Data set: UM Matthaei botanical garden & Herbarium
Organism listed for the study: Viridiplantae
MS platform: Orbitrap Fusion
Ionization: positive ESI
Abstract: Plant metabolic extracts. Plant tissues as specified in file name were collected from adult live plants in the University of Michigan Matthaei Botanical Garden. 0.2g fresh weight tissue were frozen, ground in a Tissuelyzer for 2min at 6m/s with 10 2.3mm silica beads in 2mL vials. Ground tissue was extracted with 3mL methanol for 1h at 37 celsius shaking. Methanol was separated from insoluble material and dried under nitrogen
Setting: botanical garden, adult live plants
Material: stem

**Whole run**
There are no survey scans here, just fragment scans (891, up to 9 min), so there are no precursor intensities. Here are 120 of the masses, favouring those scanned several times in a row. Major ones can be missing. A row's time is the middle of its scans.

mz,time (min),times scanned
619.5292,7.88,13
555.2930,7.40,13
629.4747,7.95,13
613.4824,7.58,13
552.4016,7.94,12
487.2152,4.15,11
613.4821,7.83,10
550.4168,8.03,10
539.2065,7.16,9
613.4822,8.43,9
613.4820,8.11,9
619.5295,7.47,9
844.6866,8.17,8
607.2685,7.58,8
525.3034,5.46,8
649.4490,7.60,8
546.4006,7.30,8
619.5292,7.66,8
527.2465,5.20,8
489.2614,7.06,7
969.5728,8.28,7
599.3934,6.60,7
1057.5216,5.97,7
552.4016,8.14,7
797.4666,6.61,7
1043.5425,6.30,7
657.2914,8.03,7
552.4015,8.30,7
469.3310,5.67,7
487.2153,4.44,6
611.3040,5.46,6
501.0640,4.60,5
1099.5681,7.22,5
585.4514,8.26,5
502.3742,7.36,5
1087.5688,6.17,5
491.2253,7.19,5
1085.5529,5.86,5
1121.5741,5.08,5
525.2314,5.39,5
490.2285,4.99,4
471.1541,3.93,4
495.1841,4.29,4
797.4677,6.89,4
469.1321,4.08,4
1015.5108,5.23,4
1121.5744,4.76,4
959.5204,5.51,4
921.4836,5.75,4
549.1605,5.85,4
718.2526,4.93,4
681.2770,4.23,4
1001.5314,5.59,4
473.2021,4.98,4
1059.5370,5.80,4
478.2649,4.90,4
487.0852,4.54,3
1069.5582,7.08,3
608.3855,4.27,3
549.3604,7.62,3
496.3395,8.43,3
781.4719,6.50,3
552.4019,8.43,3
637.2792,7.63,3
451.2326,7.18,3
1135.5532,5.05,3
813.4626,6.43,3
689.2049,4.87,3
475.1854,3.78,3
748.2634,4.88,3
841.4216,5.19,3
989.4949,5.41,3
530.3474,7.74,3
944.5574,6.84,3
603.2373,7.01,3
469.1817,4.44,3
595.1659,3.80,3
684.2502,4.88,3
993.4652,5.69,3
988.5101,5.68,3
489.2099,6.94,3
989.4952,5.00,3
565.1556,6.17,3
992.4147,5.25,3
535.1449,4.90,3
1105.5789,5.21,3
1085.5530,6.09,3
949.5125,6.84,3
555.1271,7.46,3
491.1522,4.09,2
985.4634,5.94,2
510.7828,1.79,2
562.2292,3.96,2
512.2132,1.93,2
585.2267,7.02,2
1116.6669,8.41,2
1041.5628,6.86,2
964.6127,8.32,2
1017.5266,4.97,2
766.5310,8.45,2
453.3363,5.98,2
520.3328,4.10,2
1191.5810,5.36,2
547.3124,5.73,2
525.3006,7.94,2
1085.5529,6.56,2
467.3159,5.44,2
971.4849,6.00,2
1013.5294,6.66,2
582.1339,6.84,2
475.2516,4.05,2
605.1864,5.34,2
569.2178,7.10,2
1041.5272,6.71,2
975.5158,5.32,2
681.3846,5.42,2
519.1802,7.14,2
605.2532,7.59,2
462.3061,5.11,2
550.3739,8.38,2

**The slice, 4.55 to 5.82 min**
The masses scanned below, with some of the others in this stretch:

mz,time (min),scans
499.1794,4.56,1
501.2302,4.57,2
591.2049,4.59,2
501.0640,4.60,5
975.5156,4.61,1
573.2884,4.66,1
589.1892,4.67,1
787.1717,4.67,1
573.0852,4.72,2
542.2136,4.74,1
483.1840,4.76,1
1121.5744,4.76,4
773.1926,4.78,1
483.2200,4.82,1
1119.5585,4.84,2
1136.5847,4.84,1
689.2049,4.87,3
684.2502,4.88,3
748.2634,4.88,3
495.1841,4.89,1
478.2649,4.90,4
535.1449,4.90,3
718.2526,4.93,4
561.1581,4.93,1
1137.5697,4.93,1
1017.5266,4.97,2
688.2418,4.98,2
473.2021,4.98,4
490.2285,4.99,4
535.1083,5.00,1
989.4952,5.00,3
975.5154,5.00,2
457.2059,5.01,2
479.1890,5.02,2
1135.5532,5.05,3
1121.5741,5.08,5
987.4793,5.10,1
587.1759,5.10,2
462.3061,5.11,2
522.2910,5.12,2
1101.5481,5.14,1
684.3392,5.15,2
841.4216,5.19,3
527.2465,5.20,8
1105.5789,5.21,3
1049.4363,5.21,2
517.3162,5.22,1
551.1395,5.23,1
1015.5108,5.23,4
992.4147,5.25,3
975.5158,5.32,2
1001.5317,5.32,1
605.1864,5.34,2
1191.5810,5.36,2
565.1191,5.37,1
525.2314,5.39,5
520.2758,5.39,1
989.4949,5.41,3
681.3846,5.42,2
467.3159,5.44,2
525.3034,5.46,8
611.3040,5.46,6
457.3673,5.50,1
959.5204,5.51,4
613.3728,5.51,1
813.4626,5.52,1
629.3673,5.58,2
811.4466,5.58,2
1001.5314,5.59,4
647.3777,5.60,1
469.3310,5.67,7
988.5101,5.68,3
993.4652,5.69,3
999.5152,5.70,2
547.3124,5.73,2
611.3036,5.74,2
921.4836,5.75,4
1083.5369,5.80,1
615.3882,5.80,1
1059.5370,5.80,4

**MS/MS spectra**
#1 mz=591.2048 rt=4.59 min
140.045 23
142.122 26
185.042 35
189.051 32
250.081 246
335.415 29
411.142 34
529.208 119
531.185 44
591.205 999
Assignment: Likely formula C27H36O13 ([M+Na]+, ion C27H36NaO13+). Estimated probability 0.97.
Annotated peaks:
m/z 185.042 C6H10NaO5+
m/z 250.081 C11H15NaO5+•
m/z 411.142 C21H24NaO7+
m/z 529.208 C26H34NaO10+
m/z 531.185 C25H32NaO11+
m/z 591.205 C27H36NaO13+ precursor

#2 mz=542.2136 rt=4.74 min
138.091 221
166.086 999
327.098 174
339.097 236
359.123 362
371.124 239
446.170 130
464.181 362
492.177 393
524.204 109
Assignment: Likely formula C27H31N3O9 ([M+H]+, ion C27H32N3O9+). Estimated probability 0.96.
Annotated peaks:
m/z 138.091 C8H12NO+
m/z 166.086 C9H12NO2+
m/z 327.098 C17H15N2O5+
m/z 339.097 C18H15N2O5+
m/z 359.123 C18H19N2O6+
m/z 371.124 C19H19N2O6+
m/z 446.170 C25H24N3O5+
m/z 464.181 C25H26N3O6+
m/z 492.177 C26H26N3O7+
m/z 524.204 C27H30N3O8+

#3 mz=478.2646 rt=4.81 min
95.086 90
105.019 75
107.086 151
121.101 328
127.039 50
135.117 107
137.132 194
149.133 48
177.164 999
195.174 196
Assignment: Likely formula C22H36O10 ([M+NH4]+, ion C22H40NO10+). Estimated probability 0.97.
Annotated peaks:
m/z 95.086 C7H11+
m/z 105.019 C3H5O4+
m/z 107.086 C8H11+
m/z 121.101 C9H13+
m/z 127.039 C6H7O3+
m/z 135.117 C10H15+
m/z 137.132 C10H17+
m/z 149.133 C11H17+
m/z 177.164 C13H21+
m/z 195.174 C13H23O+

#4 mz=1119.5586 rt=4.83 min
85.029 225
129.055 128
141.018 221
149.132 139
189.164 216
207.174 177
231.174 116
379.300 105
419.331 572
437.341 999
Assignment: Tentatively Lablaboside B, CC1OC(OC2C(OC3C(OC4CCC5(C)C(CCC6(C)C5CC=C5C7CC(C)(C)CCC7(C(=O)OC7OC(CO)C(O)C(O)C7O)CCC56C)C4(C)CO)OC(C(=O)O)C(O)C3O)OC(CO)C(O)C2O)C(O)C(O)C1O or a related isomer (C54H86O24, [M+H]+). Estimated probability 0.52. Likely class: Prenol lipids.
Annotated peaks:
m/z 85.029 C4H5O2+
m/z 129.055 C6H9O3+
m/z 141.018 C6H5O4+
m/z 149.132 C11H17+
m/z 189.164 C14H21+
m/z 207.174 C14H23O+
m/z 231.174 C16H23O+
m/z 379.300 C27H39O+
m/z 419.331 C30H43O+
m/z 437.341 C30H45O2+

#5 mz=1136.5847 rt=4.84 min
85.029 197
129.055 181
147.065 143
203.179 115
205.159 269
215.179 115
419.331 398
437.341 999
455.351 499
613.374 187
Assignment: Elutes with scan 4, and the two masses fit one molecule, C54H86O24, as [M+H]+ there and [M+NH4]+ here. That would make the ion C54H90NO24+.
Annotated peaks:
m/z 85.029 C4H5O2+
m/z 129.055 C6H9O3+
m/z 147.065 C6H11O4+
m/z 203.179 C15H23+
m/z 205.159 C14H21O+
m/z 215.179 C16H23+
m/z 419.331 C30H43O+
m/z 437.341 C30H45O2+
m/z 455.351 C30H47O3+
Chance of each structure for C54H86O24 [M+NH4]+:
CC1OC(OC2C(OC3C(OC4CCC5(C)C(CCC6(C)C5CC=C5C7CC(C)(COC8OC(CO)C(O)C(O)C8O)CC(=O)C7(C)CCC56C)C4(C)CO)OC(C(=O)O)C(O)C3O)OC(CO)C(O)C2O)C(O)C(O)C1O: 0.10
other: 0.90

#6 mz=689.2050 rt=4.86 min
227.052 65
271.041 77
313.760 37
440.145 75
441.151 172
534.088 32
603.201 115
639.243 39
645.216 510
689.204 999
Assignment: Tentative composition C31H38NaO16+. A better scan would help confirm this. Estimated probability 0.88.
Annotated peaks:
m/z 227.052 C8H12NaO6+
m/z 441.151 C22H26NaO8+
m/z 645.216 C30H38NaO14+
m/z 689.204 C31H38NaO16+ precursor

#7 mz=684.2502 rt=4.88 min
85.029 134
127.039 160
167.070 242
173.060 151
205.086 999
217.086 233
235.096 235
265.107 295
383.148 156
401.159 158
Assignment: Likely formula C31H38O16 ([M+NH4]+, ion C31H42NO16+). Estimated probability 0.99. Likely class: Lignan glycosides.
Annotated peaks:
m/z 85.029 C4H5O2+
m/z 127.039 C6H7O3+
m/z 167.070 C9H11O3+
m/z 173.060 C11H9O2+
m/z 205.086 C12H13O3+
m/z 217.086 C13H13O3+
m/z 235.096 C13H15O4+
m/z 265.107 C14H17O5+
m/z 383.148 C22H23O6+
m/z 401.159 C22H25O7+
Chance of each structure for C31H38O16 [M+NH4]+:
COc1cc(C2OCC3C(c4cc(OC)c(OC5OC(COC(=O)CC(=O)O)C(O)C(O)C5O)c(OC)c4)OCC23)cc(OC)c1O (in silico): 0.22
other: 0.78

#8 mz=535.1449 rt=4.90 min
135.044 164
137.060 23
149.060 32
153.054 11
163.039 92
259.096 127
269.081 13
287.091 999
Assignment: Composition C25H27O13+; not identified further. Estimated probability 0.99. Likely class: Isoflavonoids.
Annotated peaks:
m/z 135.044 C8H7O2+
m/z 163.039 C9H7O3+
m/z 259.096 C15H15O4+
m/z 287.091 C16H15O5+

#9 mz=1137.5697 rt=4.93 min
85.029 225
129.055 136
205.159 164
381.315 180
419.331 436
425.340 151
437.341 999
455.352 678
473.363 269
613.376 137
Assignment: Tentatively CC1OC(OC2C(O)C(CO)OC(OC3C(C(=O)O)OC(OC4CCC5(C)C(CCC6(C)C5CC=C5C7CC(C)(C)C(O)C(O)C7(CO)C(O)CC56C)C4(C)C)C(OC4OC(CO)C(O)C(O)C4O)C3O)C2O)C(O)C(O)C1O or a related isomer (C54H88O25, [M+H]+). Estimated probability 0.51. Likely class: Prenol lipids.
Annotated peaks:
m/z 85.029 C4H5O2+
m/z 129.055 C6H9O3+
m/z 205.159 C14H21O+
m/z 381.315 C27H41O+
m/z 419.331 C30H43O+
m/z 425.340 C29H45O2+
m/z 437.341 C30H45O2+
m/z 455.352 C30H47O3+
m/z 473.363 C30H49O4+

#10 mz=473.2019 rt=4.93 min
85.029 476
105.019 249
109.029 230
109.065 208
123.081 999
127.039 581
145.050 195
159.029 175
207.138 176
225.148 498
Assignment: Composition C22H33O11+; not identified further. Estimated probability 0.99.
Annotated peaks:
m/z 85.029 C4H5O2+
m/z 105.019 C3H5O4+
m/z 109.029 C6H5O2+
m/z 109.065 C7H9O+
m/z 123.081 C8H11O+
m/z 127.039 C6H7O3+
m/z 145.050 C6H9O4+
m/z 159.029 C6H7O5+
m/z 207.138 C13H19O2+
m/z 225.148 C13H21O3+

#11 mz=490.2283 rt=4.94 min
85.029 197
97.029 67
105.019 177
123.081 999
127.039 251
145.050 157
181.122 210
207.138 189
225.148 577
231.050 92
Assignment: Likely formula C22H32O11 ([M+NH4]+, ion C22H36NO11+). Estimated probability 0.98.
Annotated peaks:
m/z 85.029 C4H5O2+
m/z 97.029 C5H5O2+
m/z 105.019 C3H5O4+
m/z 123.081 C8H11O+
m/z 127.039 C6H7O3+
m/z 145.050 C6H9O4+
m/z 181.122 C11H17O2+
m/z 207.138 C13H19O2+
m/z 225.148 C13H21O3+
m/z 231.050 C9H11O7+

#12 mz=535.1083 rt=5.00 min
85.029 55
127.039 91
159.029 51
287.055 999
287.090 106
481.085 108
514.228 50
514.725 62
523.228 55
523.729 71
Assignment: Likely formula C24H22O14 ([M+H]+, ion C24H23O14+). Estimated probability 0.90.
Annotated peaks:
m/z 85.029 C4H5O2+
m/z 127.039 C6H7O3+
m/z 159.029 C6H7O5+
m/z 287.055 C15H11O6+

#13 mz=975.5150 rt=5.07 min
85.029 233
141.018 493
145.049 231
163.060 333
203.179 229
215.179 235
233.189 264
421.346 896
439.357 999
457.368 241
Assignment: Likely formula C48H78O20 ([M+H]+, ion C48H79O20+). Estimated probability 0.92.
Annotated peaks:
m/z 85.029 C4H5O2+
m/z 141.018 C6H5O4+
m/z 145.049 C6H9O4+
m/z 163.060 C6H11O5+
m/z 203.179 C15H23+
m/z 215.179 C16H23+
m/z 233.189 C16H25O+
m/z 421.346 C30H45O+
m/z 439.357 C30H47O2+
m/z 457.368 C30H49O3+

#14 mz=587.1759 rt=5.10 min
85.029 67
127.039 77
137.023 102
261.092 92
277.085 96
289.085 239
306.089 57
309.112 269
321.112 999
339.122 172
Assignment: Composition C29H31O13+; not identified further. Estimated probability 0.98.
Annotated peaks:
m/z 85.029 C4H5O2+
m/z 127.039 C6H7O3+
m/z 137.023 C7H5O3+
m/z 261.092 C18H13O2+
m/z 277.085 C18H13O3+
m/z 289.085 C19H13O3+
m/z 309.112 C19H17O4+
m/z 321.112 C20H17O4+
m/z 339.122 C20H19O5+

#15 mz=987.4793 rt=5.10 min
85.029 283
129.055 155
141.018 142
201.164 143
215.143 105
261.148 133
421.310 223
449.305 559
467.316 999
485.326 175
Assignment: Likely formula C48H74O21 ([M+H]+, ion C48H75O21+). Estimated probability 0.93.
Annotated peaks:
m/z 85.029 C4H5O2+
m/z 129.055 C6H9O3+
m/z 141.018 C6H5O4+
m/z 201.164 C15H21+
m/z 215.143 C15H19O+
m/z 261.148 C16H21O3+
m/z 421.310 C29H41O2+
m/z 449.305 C30H41O3+
m/z 467.316 C30H43O4+
m/z 485.326 C30H45O5+

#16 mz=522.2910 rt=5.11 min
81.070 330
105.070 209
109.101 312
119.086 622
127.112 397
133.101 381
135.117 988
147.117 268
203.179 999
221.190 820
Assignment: Likely formula C24H40O11 ([M+NH4]+, ion C24H44NO11+). Estimated probability 0.95.
Annotated peaks:
m/z 81.070 C6H9+
m/z 105.070 C8H9+
m/z 109.101 C8H13+
m/z 119.086 C9H11+
m/z 127.112 C8H15O+
m/z 133.101 C10H13+
m/z 135.117 C10H15+
m/z 147.117 C11H15+
m/z 203.179 C15H23+
m/z 221.190 C15H25O+

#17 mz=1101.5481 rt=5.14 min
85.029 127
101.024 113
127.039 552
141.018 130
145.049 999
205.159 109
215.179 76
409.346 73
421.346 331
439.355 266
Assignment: Tentatively CC1(C)CCC2(C(=O)OC3OC(CO)C(O)C(O)C3O)CCC3(C)C(=CCC4C5(C)CCC(OC6OC(C(=O)O)C(O)C(O)C6OC6OC(CO)C(OC7OC(CO)C(O)C(O)C7O)C(O)C6O)C(C)(C)C5CCC43C)C2C1 or a related isomer (C54H86O24, [M+H-H2O]+). Estimated probability 0.50.
Annotated peaks:
m/z 85.029 C4H5O2+
m/z 101.024 C4H5O3+
m/z 127.039 C6H7O3+
m/z 141.018 C6H5O4+
m/z 145.049 C6H9O4+
m/z 205.159 C14H21O+
m/z 215.179 C16H23+
m/z 409.346 C29H45O+
m/z 421.346 C30H45O+

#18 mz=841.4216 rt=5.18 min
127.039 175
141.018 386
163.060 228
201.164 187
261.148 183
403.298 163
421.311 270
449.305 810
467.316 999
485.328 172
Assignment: Likely formula C42H64O17 ([M+H]+, ion C42H65O17+). Estimated probability 0.94.
Annotated peaks:
m/z 127.039 C6H7O3+
m/z 141.018 C6H5O4+
m/z 163.060 C6H11O5+
m/z 201.164 C15H21+
m/z 261.148 C16H21O3+
m/z 403.298 C29H39O+
m/z 421.311 C29H41O2+
m/z 449.305 C30H41O3+
m/z 467.316 C30H43O4+
m/z 485.328 C30H45O5+

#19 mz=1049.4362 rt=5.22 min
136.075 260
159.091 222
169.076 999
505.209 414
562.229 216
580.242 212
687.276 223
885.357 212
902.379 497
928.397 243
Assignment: Likely formula C52H60N10O14 ([M+H]+, ion C52H61N10O14+). Estimated probability 0.83.
Annotated peaks:
m/z 136.075 C8H10NO+
m/z 159.091 C10H11N2+
m/z 169.076 C11H9N2+
m/z 902.379 C46H56N5O14+

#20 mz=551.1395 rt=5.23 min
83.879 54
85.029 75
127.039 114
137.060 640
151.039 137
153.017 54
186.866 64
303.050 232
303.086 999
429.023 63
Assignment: Composition C25H27O14+; not identified further. Estimated probability 0.98.
Annotated peaks:
m/z 85.029 C4H5O2+
m/z 127.039 C6H7O3+
m/z 137.060 C8H9O2+
m/z 151.039 C8H7O3+
m/z 303.050 C15H11O7+
m/z 303.086 C16H15O6+
Chance of each structure for C25H26O14 [M+H]+:
COc1cc(C2Oc3cc(O)cc(O)c3C=C2OC2OC(COC(=O)CC(=O)O)C(O)C(O)C2O)ccc1O: 0.28
COc1ccc(C2COc3cc(OC4OC(COC(=O)CC(=O)O)C(O)C(O)C4O)cc(O)c3C2=O)c(O)c1 (in silico): 0.03
other: 0.69

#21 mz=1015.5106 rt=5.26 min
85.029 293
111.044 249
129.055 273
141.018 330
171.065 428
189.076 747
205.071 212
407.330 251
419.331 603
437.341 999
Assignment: Composition C50H79O21+; not identified further. Estimated probability 0.99.
Annotated peaks:
m/z 85.029 C4H5O2+
m/z 111.044 C6H7O2+
m/z 129.055 C6H9O3+
m/z 141.018 C6H5O4+
m/z 171.065 C8H11O4+
m/z 189.076 C8H13O5+
m/z 205.071 C8H13O6+
m/z 407.330 C29H43O+
m/z 419.331 C30H43O+
m/z 437.341 C30H45O2+

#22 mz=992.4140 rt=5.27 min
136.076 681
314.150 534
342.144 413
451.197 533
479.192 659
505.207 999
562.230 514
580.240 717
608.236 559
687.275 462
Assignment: Level 2: Legumenin | C50H57N9O13 | [M+H]+ | CC(C)C1NC(=O)C2NC(=O)C(Cc3ccc(O)cc3)NC(=O)C3CCCN3C(=O)C3CC(Oc4ccc(cc4)CC(NC1=O)C(=O)NC(C(C)O)C(=O)NC(C(=O)O)Cc1cn2c2ccccc12)C(=O)N3.
Annotated peaks:
m/z 136.076 C8H10NO+ tyrosine immonium
m/z 314.150 C17H20N3O3+

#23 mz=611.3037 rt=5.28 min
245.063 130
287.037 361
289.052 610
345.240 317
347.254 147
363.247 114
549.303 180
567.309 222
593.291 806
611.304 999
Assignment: Likely formula C29H48O12 ([M+Na]+, ion C29H48NaO12+). Estimated probability 0.93.
Annotated peaks:
m/z 245.063 C8H14NaO7+
m/z 287.037 C9H12NaO9+
m/z 289.052 C9H14NaO9+
m/z 345.240 C20H34NaO3+
m/z 347.254 C20H36NaO3+
m/z 549.303 C28H46NaO9+
m/z 593.291 C29H46NaO11+
m/z 611.304 C29H48NaO12+ precursor

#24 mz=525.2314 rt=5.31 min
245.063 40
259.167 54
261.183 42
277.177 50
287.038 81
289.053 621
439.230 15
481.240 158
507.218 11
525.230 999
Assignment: Likely formula C24H38O11 ([M+Na]+, ion C24H38NaO11+). Estimated probability 0.95.
Annotated peaks:
m/z 245.063 C8H14NaO7+
m/z 259.167 C15H24NaO2+
m/z 261.183 C15H26NaO2+
m/z 277.177 C15H26NaO3+
m/z 287.038 C9H12NaO9+
m/z 289.053 C9H14NaO9+
m/z 481.240 C23H38NaO9+
m/z 525.230 C24H38NaO11+ precursor

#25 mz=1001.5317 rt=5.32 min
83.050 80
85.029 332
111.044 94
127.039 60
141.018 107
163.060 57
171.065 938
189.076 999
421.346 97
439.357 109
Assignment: Likely formula C50H80O20 ([M+H]+, ion C50H81O20+). Estimated probability 0.95.
Annotated peaks:
m/z 83.050 C5H7O+
m/z 85.029 C4H5O2+
m/z 111.044 C6H7O2+
m/z 127.039 C6H7O3+
m/z 141.018 C6H5O4+
m/z 163.060 C6H11O5+
m/z 171.065 C8H11O4+
m/z 189.076 C8H13O5+
m/z 421.346 C30H45O+
m/z 439.357 C30H47O2+

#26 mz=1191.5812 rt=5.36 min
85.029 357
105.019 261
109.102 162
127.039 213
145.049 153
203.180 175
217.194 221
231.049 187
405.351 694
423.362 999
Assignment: Composition C57H91O26+; not identified further. Estimated probability 0.93.
Annotated peaks:
m/z 85.029 C4H5O2+
m/z 105.019 C3H5O4+
m/z 109.102 C8H13+
m/z 127.039 C6H7O3+
m/z 145.049 C6H9O4+
m/z 203.180 C15H23+
m/z 217.194 C16H25+
m/z 231.049 C9H11O7+
m/z 405.351 C30H45+
m/z 423.362 C30H47O+

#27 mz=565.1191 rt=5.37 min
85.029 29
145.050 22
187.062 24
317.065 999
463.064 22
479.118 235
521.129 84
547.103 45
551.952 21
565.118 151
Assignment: Likely formula C25H24O15 ([M+H]+, ion C25H25O15+). Estimated probability 0.72. Likely class: Flavonoids.
Annotated peaks:
m/z 317.065 C16H13O7+
m/z 479.118 C22H23O12+
m/z 521.129 C24H25O13+
m/z 565.118 C25H25O15+ precursor
Chance of each structure:
Isorhamnetin 3-(6''-malonylglucoside), COc1cc(-c2oc3cc(O)cc(O)c3c(=O)c2OC2OC(COC(=O)CC(=O)O)C(O)C(O)C2O)ccc1O as [M+H]+: 0.18
COc1c(-c2ccc(O)c(O)c2)oc2cc(OC3OC(COC(=O)CC(=O)O)C(O)C(O)C3O)cc(O)c2c1=O as [M+H]+: 0.15
Petunidin 3-(6''-malonylglucoside), COc1cc(-c2[o+]c3cc(O)cc(O)c3cc2OC2OC(COC(=O)CC(=O)O)C(O)C(O)C2O)cc(O)c1O as [M]+: 0.03
other: 0.64

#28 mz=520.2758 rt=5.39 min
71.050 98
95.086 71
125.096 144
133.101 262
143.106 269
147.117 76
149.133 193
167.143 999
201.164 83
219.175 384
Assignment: Elutes with scan 24, and the two masses fit one molecule, C24H38O11, as [M+Na]+ there and [M+NH4]+ here. That would make the ion C24H42NO11+.
Annotated peaks:
m/z 71.050 C4H7O+
m/z 95.086 C7H11+
m/z 125.096 C8H13O+
m/z 133.101 C10H13+
m/z 143.106 C8H15O2+
m/z 147.117 C11H15+
m/z 149.133 C11H17+
m/z 167.143 C11H19O+
m/z 201.164 C15H21+
m/z 219.175 C15H23O+

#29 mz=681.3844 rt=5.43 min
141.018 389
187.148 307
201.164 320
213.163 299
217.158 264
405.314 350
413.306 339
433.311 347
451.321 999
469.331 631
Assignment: Likely formula C36H56O12 ([M+H]+, ion C36H57O12+). Estimated probability 0.95.
Annotated peaks:
m/z 141.018 C6H5O4+
m/z 187.148 C14H19+
m/z 201.164 C15H21+
m/z 213.163 C16H21+
m/z 217.158 C15H21O+
m/z 405.314 C29H41O+
m/z 413.306 C27H41O3+
m/z 451.321 C30H43O3+
m/z 469.331 C30H45O4+

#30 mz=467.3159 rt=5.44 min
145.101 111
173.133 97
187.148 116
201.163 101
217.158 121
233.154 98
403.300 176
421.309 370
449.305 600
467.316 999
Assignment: Composition C30H43O4+; not identified further. Estimated probability 1.00.
Annotated peaks:
m/z 145.101 C11H13+
m/z 173.133 C13H17+
m/z 187.148 C14H19+
m/z 201.163 C15H21+
m/z 217.158 C15H21O+
m/z 233.154 C15H21O2+
m/z 403.300 C29H39O+
m/z 421.309 C29H41O2+
m/z 449.305 C30H41O3+
m/z 467.316 C30H43O4+ precursor

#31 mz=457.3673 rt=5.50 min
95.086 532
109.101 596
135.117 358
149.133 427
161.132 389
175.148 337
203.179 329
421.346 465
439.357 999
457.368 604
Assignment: Composition C30H49O3+; not identified further. Estimated probability 1.00.
Annotated peaks:
m/z 95.086 C7H11+
m/z 109.101 C8H13+
m/z 135.117 C10H15+
m/z 149.133 C11H17+
m/z 161.132 C12H17+
m/z 175.148 C13H19+
m/z 203.179 C15H23+
m/z 421.346 C30H45O+
m/z 439.357 C30H47O2+
m/z 457.368 C30H49O3+ precursor

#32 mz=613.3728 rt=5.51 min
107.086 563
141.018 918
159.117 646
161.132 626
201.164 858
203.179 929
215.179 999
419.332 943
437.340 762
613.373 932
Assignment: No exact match. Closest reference: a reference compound, CC(=O)OCC1(C)C(OC(C)=O)CCC2(C)CC3CCC4=C(CC(=O)C5C4(C)CCC(OC(C)=O)C5(C)C)CC3(C)CC21 ([M+H]+ 599.3942), shifted by +13.9793 (+O -H2). 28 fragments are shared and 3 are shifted. Likely C36H52O8, observed as [M+H]+. The scaffold is a hypothesis.
Annotated peaks:
m/z 107.086 C8H11+
m/z 141.018 C6H5O4+
m/z 159.117 C12H15+
m/z 161.132 C12H17+
m/z 201.164 C15H21+
m/z 203.179 C15H23+
m/z 215.179 C16H23+
m/z 419.332 C30H43O+
m/z 437.340 C30H45O2+
m/z 613.373 C36H53O8+ precursor

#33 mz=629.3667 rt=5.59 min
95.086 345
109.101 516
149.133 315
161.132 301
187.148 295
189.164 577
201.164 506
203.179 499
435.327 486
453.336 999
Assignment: Composition C36H53O9+; not identified further. Estimated probability 0.97.
Annotated peaks:
m/z 95.086 C7H11+
m/z 109.101 C8H13+
m/z 149.133 C11H17+
m/z 161.132 C12H17+
m/z 187.148 C14H19+
m/z 189.164 C14H21+
m/z 201.164 C15H21+
m/z 203.179 C15H23+
m/z 435.327 C30H43O2+
m/z 453.336 C30H45O3+

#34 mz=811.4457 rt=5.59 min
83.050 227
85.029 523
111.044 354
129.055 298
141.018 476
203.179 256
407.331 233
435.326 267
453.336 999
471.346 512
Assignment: Likely formula C42H66O15 ([M+H]+, ion C42H67O15+). Estimated probability 0.99.
Annotated peaks:
m/z 83.050 C5H7O+
m/z 85.029 C4H5O2+
m/z 111.044 C6H7O2+
m/z 129.055 C6H9O3+
m/z 141.018 C6H5O4+
m/z 203.179 C15H23+
m/z 407.331 C29H43O+
m/z 435.326 C30H43O2+
m/z 453.336 C30H45O3+
m/z 471.346 C30H47O4+

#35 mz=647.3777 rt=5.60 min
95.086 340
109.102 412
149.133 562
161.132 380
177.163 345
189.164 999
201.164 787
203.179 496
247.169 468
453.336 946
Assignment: Composition C36H55O10+; not identified further. Estimated probability 1.00.
Annotated peaks:
m/z 95.086 C7H11+
m/z 109.102 C8H13+
m/z 149.133 C11H17+
m/z 161.132 C12H17+
m/z 177.163 C13H21+
m/z 189.164 C14H21+
m/z 201.164 C15H21+
m/z 203.179 C15H23+
m/z 247.169 C16H23O2+
m/z 453.336 C30H45O3+

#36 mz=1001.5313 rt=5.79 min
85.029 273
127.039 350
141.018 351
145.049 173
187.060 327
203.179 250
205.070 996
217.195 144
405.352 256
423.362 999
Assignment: Likely formula C50H80O20 ([M+H]+, ion C50H81O20+). Estimated probability 0.87.
Annotated peaks:
m/z 85.029 C4H5O2+
m/z 127.039 C6H7O3+
m/z 141.018 C6H5O4+
m/z 145.049 C6H9O4+
m/z 187.060 C8H11O5+
m/z 203.179 C15H23+
m/z 205.070 C8H13O6+
m/z 217.195 C16H25+
m/z 405.352 C30H45+
m/z 423.362 C30H47O+

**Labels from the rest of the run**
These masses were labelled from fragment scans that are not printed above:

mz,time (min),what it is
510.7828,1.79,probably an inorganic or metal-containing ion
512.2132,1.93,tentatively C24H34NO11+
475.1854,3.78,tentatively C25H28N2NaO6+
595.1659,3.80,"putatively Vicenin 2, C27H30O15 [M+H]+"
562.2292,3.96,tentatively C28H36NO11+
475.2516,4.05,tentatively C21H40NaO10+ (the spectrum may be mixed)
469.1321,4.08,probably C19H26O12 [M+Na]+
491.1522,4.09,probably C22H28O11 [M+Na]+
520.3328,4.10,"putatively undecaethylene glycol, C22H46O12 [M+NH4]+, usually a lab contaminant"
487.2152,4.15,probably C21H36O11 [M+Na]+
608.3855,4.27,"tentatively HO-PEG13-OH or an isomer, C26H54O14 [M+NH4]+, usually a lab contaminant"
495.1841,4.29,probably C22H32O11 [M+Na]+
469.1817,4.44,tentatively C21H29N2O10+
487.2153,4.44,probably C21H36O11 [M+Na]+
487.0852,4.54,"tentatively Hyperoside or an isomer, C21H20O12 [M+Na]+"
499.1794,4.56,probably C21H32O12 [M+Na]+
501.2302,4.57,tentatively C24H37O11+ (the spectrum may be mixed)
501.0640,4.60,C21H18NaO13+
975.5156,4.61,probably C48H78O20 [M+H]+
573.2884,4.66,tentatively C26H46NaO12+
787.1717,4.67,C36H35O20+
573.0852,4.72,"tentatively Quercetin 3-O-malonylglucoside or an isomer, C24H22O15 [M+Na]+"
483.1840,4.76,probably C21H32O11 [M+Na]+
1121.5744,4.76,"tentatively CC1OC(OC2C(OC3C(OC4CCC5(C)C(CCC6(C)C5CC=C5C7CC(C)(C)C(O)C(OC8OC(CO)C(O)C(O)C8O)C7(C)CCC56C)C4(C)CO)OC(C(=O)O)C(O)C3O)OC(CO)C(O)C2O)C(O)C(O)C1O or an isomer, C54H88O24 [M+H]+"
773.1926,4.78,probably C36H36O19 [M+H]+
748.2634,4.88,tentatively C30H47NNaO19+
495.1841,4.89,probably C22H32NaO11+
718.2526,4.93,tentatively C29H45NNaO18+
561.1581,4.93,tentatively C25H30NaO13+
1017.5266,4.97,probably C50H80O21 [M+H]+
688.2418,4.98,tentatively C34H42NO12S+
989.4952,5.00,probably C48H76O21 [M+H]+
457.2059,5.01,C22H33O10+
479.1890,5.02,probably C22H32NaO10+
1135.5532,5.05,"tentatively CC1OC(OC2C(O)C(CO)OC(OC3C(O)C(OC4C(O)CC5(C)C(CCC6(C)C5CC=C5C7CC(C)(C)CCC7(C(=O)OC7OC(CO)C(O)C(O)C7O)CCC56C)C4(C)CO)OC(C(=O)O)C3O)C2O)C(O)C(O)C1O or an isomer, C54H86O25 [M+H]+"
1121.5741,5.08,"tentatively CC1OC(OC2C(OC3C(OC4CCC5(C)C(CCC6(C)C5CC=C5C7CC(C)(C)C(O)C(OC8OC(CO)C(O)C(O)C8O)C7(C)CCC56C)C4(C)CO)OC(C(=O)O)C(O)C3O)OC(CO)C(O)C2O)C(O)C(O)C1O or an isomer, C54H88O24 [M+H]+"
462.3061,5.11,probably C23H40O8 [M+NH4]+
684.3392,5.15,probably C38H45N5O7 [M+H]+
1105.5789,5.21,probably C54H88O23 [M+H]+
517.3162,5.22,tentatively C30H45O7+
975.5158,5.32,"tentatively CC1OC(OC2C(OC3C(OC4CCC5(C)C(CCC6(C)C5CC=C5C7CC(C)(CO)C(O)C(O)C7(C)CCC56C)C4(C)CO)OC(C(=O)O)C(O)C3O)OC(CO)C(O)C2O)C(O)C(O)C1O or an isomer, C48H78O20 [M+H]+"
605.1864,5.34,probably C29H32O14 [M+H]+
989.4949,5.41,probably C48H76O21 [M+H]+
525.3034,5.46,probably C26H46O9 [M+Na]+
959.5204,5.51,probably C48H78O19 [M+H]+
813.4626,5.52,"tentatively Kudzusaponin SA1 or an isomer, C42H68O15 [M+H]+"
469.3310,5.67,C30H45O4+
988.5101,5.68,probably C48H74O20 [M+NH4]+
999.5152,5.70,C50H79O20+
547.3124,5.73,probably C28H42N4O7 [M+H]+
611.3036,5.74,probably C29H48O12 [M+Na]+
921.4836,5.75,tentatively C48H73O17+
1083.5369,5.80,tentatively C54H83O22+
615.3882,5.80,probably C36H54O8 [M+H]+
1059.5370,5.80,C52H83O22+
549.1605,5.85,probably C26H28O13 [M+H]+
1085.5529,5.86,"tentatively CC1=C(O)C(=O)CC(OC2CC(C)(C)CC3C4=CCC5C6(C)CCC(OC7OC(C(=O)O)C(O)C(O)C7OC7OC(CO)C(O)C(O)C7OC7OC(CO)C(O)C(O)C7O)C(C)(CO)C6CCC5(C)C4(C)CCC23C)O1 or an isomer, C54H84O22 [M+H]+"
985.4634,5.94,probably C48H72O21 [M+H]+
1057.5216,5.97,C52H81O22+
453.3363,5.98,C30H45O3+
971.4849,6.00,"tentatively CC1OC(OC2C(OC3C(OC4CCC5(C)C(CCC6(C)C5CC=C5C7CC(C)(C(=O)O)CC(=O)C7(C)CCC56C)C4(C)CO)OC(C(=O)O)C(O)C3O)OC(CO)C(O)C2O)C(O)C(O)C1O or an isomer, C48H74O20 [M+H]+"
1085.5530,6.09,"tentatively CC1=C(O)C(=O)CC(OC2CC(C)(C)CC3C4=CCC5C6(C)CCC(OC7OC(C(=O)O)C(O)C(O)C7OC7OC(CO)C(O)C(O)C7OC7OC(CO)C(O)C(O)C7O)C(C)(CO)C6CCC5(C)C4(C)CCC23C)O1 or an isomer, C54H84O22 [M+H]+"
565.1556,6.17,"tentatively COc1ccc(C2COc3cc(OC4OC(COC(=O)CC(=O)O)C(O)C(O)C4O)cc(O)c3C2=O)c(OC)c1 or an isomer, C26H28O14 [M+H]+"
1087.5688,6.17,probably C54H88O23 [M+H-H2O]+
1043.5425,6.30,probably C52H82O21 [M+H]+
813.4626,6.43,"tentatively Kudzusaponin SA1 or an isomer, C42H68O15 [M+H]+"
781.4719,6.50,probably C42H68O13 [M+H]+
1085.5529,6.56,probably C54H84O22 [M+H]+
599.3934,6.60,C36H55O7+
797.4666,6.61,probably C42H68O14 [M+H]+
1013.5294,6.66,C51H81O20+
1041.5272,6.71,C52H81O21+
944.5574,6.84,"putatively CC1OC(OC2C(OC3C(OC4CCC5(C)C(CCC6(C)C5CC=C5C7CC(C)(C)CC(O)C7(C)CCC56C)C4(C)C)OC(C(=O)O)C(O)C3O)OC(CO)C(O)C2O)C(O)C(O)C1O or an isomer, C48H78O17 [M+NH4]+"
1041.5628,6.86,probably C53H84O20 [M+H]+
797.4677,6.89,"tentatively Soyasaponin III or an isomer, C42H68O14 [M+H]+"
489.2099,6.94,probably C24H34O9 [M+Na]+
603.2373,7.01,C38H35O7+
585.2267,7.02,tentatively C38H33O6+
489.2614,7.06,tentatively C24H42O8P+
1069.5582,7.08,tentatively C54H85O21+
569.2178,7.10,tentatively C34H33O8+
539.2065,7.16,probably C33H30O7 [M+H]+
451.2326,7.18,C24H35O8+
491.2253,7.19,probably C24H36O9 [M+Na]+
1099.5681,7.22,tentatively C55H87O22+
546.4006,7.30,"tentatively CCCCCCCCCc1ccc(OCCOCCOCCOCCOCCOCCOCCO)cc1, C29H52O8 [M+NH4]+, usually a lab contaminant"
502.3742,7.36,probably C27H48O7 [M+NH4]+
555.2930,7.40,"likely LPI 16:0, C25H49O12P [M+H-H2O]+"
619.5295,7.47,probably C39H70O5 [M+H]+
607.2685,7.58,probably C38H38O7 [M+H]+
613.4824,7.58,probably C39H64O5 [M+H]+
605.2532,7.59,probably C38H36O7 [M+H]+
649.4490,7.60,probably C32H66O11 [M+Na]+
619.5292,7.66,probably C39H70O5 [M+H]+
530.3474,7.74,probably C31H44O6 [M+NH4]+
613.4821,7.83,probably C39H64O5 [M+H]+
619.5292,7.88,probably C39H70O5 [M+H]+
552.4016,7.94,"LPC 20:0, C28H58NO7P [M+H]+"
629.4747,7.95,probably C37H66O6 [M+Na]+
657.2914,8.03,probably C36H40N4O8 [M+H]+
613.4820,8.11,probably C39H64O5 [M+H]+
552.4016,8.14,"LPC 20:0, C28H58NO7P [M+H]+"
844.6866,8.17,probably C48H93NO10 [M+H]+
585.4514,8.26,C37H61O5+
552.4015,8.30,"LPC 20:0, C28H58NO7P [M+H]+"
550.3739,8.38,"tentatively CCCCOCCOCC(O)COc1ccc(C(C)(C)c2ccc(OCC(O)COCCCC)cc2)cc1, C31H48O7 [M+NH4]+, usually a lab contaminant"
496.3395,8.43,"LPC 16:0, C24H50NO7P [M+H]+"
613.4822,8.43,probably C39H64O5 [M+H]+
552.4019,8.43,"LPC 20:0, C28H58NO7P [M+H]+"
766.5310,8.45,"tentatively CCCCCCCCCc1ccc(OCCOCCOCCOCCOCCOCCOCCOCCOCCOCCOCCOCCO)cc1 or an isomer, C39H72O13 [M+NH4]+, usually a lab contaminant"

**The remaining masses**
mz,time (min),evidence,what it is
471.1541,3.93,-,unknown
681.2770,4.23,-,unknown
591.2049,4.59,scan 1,probably C27H36O13 [M+Na]+
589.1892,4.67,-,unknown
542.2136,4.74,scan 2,probably C27H31N3O9 [M+H]+
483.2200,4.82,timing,probably [M+Na]+ of the molecule that gives 478.2649 (C22H36O10)
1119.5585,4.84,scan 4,"tentatively Lablaboside B or an isomer, C54H86O24 [M+H]+"
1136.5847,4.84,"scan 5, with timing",probably [M+NH4]+ of the molecule that gives 1119.5585 (tentatively Lablaboside B or an isomer)
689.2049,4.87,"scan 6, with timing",probably [M+Na]+ of the molecule that gives 684.2502 (C31H38O16)
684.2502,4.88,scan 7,probably C31H38O16 [M+NH4]+
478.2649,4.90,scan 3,probably C22H36O10 [M+NH4]+
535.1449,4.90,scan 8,C25H27O13+
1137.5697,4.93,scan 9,"tentatively CC1OC(OC2C(O)C(CO)OC(OC3C(C(=O)O)OC(OC4CCC5(C)C(CCC6(C)C5CC=C5C7CC(C)(C)C(O)C(O)C7(CO)C(O)CC56C)C4(C)C)C(OC4OC(CO)C(O)C(O)C4O)C3O)C2O)C(O)C(O)C1O or an isomer, C54H88O25 [M+H]+"
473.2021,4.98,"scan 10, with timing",probably [M+H]+ of the molecule that gives 490.2285 (C22H32O11)
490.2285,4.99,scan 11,probably C22H32O11 [M+NH4]+
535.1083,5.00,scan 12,probably C24H22O14 [M+H]+
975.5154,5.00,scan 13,probably C48H78O20 [M+H]+
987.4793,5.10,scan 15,probably C48H74O21 [M+H]+
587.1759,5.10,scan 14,C29H31O13+
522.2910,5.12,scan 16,probably C24H40O11 [M+NH4]+
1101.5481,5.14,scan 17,"tentatively CC1(C)CCC2(C(=O)OC3OC(CO)C(O)C(O)C3O)CCC3(C)C(=CCC4C5(C)CCC(OC6OC(C(=O)O)C(O)C(O)C6OC6OC(CO)C(OC7OC(CO)C(O)C(O)C7O)C(O)C6O)C(C)(C)C5CCC43C)C2C1 or an isomer, C54H86O24 [M+H-H2O]+"
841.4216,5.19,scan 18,probably C42H64O17 [M+H]+
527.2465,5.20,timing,probably [M+Na]+ of the molecule that gives 522.2910 (C24H40O11)
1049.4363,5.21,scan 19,probably C52H60N10O14 [M+H]+
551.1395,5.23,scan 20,C25H27O14+
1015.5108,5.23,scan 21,C50H79O21+
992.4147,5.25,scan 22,"putatively Legumenin, C50H57N9O13 [M+H]+"
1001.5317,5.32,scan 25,probably C50H80O20 [M+H]+
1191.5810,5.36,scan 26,C57H91O26+
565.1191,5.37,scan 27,probably C25H24O15 [M+H]+
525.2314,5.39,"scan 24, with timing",probably [M+Na]+ of the molecule that gives 520.2758 (C24H38O11)
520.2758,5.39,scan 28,probably C24H38O11 [M+NH4]+
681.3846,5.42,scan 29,probably C36H56O12 [M+H]+
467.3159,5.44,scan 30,C30H43O4+
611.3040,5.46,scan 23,probably C29H48O12 [M+Na]+
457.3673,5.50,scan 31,C30H49O3+
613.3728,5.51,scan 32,probably C36H52O8 [M+H]+
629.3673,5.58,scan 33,C36H53O9+
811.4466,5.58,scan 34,probably C42H66O15 [M+H]+
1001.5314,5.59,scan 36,probably C50H80O20 [M+H]+
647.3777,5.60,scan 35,C36H55O10+
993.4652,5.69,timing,probably [M+Na]+ of the molecule that gives 988.5101 (C48H74O20)
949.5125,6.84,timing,probably [M+Na]+ of the molecule that gives 944.5574 (C48H78O17)
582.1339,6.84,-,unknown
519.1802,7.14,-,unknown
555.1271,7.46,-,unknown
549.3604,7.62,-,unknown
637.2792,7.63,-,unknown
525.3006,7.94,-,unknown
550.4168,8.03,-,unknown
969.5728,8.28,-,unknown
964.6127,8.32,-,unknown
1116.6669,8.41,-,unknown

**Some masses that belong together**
- At 4.84 min, 2 masses probably come from one molecule, tentatively Lablaboside B or an isomer (C54H86O24): 1119.5585 [M+H]+ and 1136.5847 [M+NH4]+.
- At 4.88 min, 2 masses probably come from one molecule, C31H38O16: 684.2502 [M+NH4]+ and 689.2049 [M+Na]+.
- At 4.90 min, 2 masses probably come from one molecule, C22H36O10: 478.2649 [M+NH4]+ and 483.2200 [M+Na]+.
- At 4.99 min, 2 masses probably come from one molecule, C22H32O11: 490.2285 [M+NH4]+ and 473.2021 [M+H]+.
- At 5.12 min, 2 masses probably come from one molecule, C24H40O11: 522.2910 [M+NH4]+ and 527.2465 [M+Na]+.
- At 5.39 min, 2 masses probably come from one molecule, C24H38O11: 520.2758 [M+NH4]+ and 525.2314 [M+Na]+.
- At 5.68 min, 2 masses probably come from one molecule, C48H74O20: 988.5101 [M+NH4]+ and 993.4652 [M+Na]+.
- At 6.84 min, 2 masses probably come from one molecule, putatively CC1OC(OC2C(OC3C(OC4CCC5(C)C(CCC6(C)C5CC=C5C7CC(C)(C)CC(O)C7(C)CCC56C)C4(C)C)OC(C(=O)O)C(O)C3O)OC(CO)C(O)C2O)C(O)C(O)C1O or an isomer (C48H78O17): 944.5574 [M+NH4]+ and 949.5125 [M+Na]+.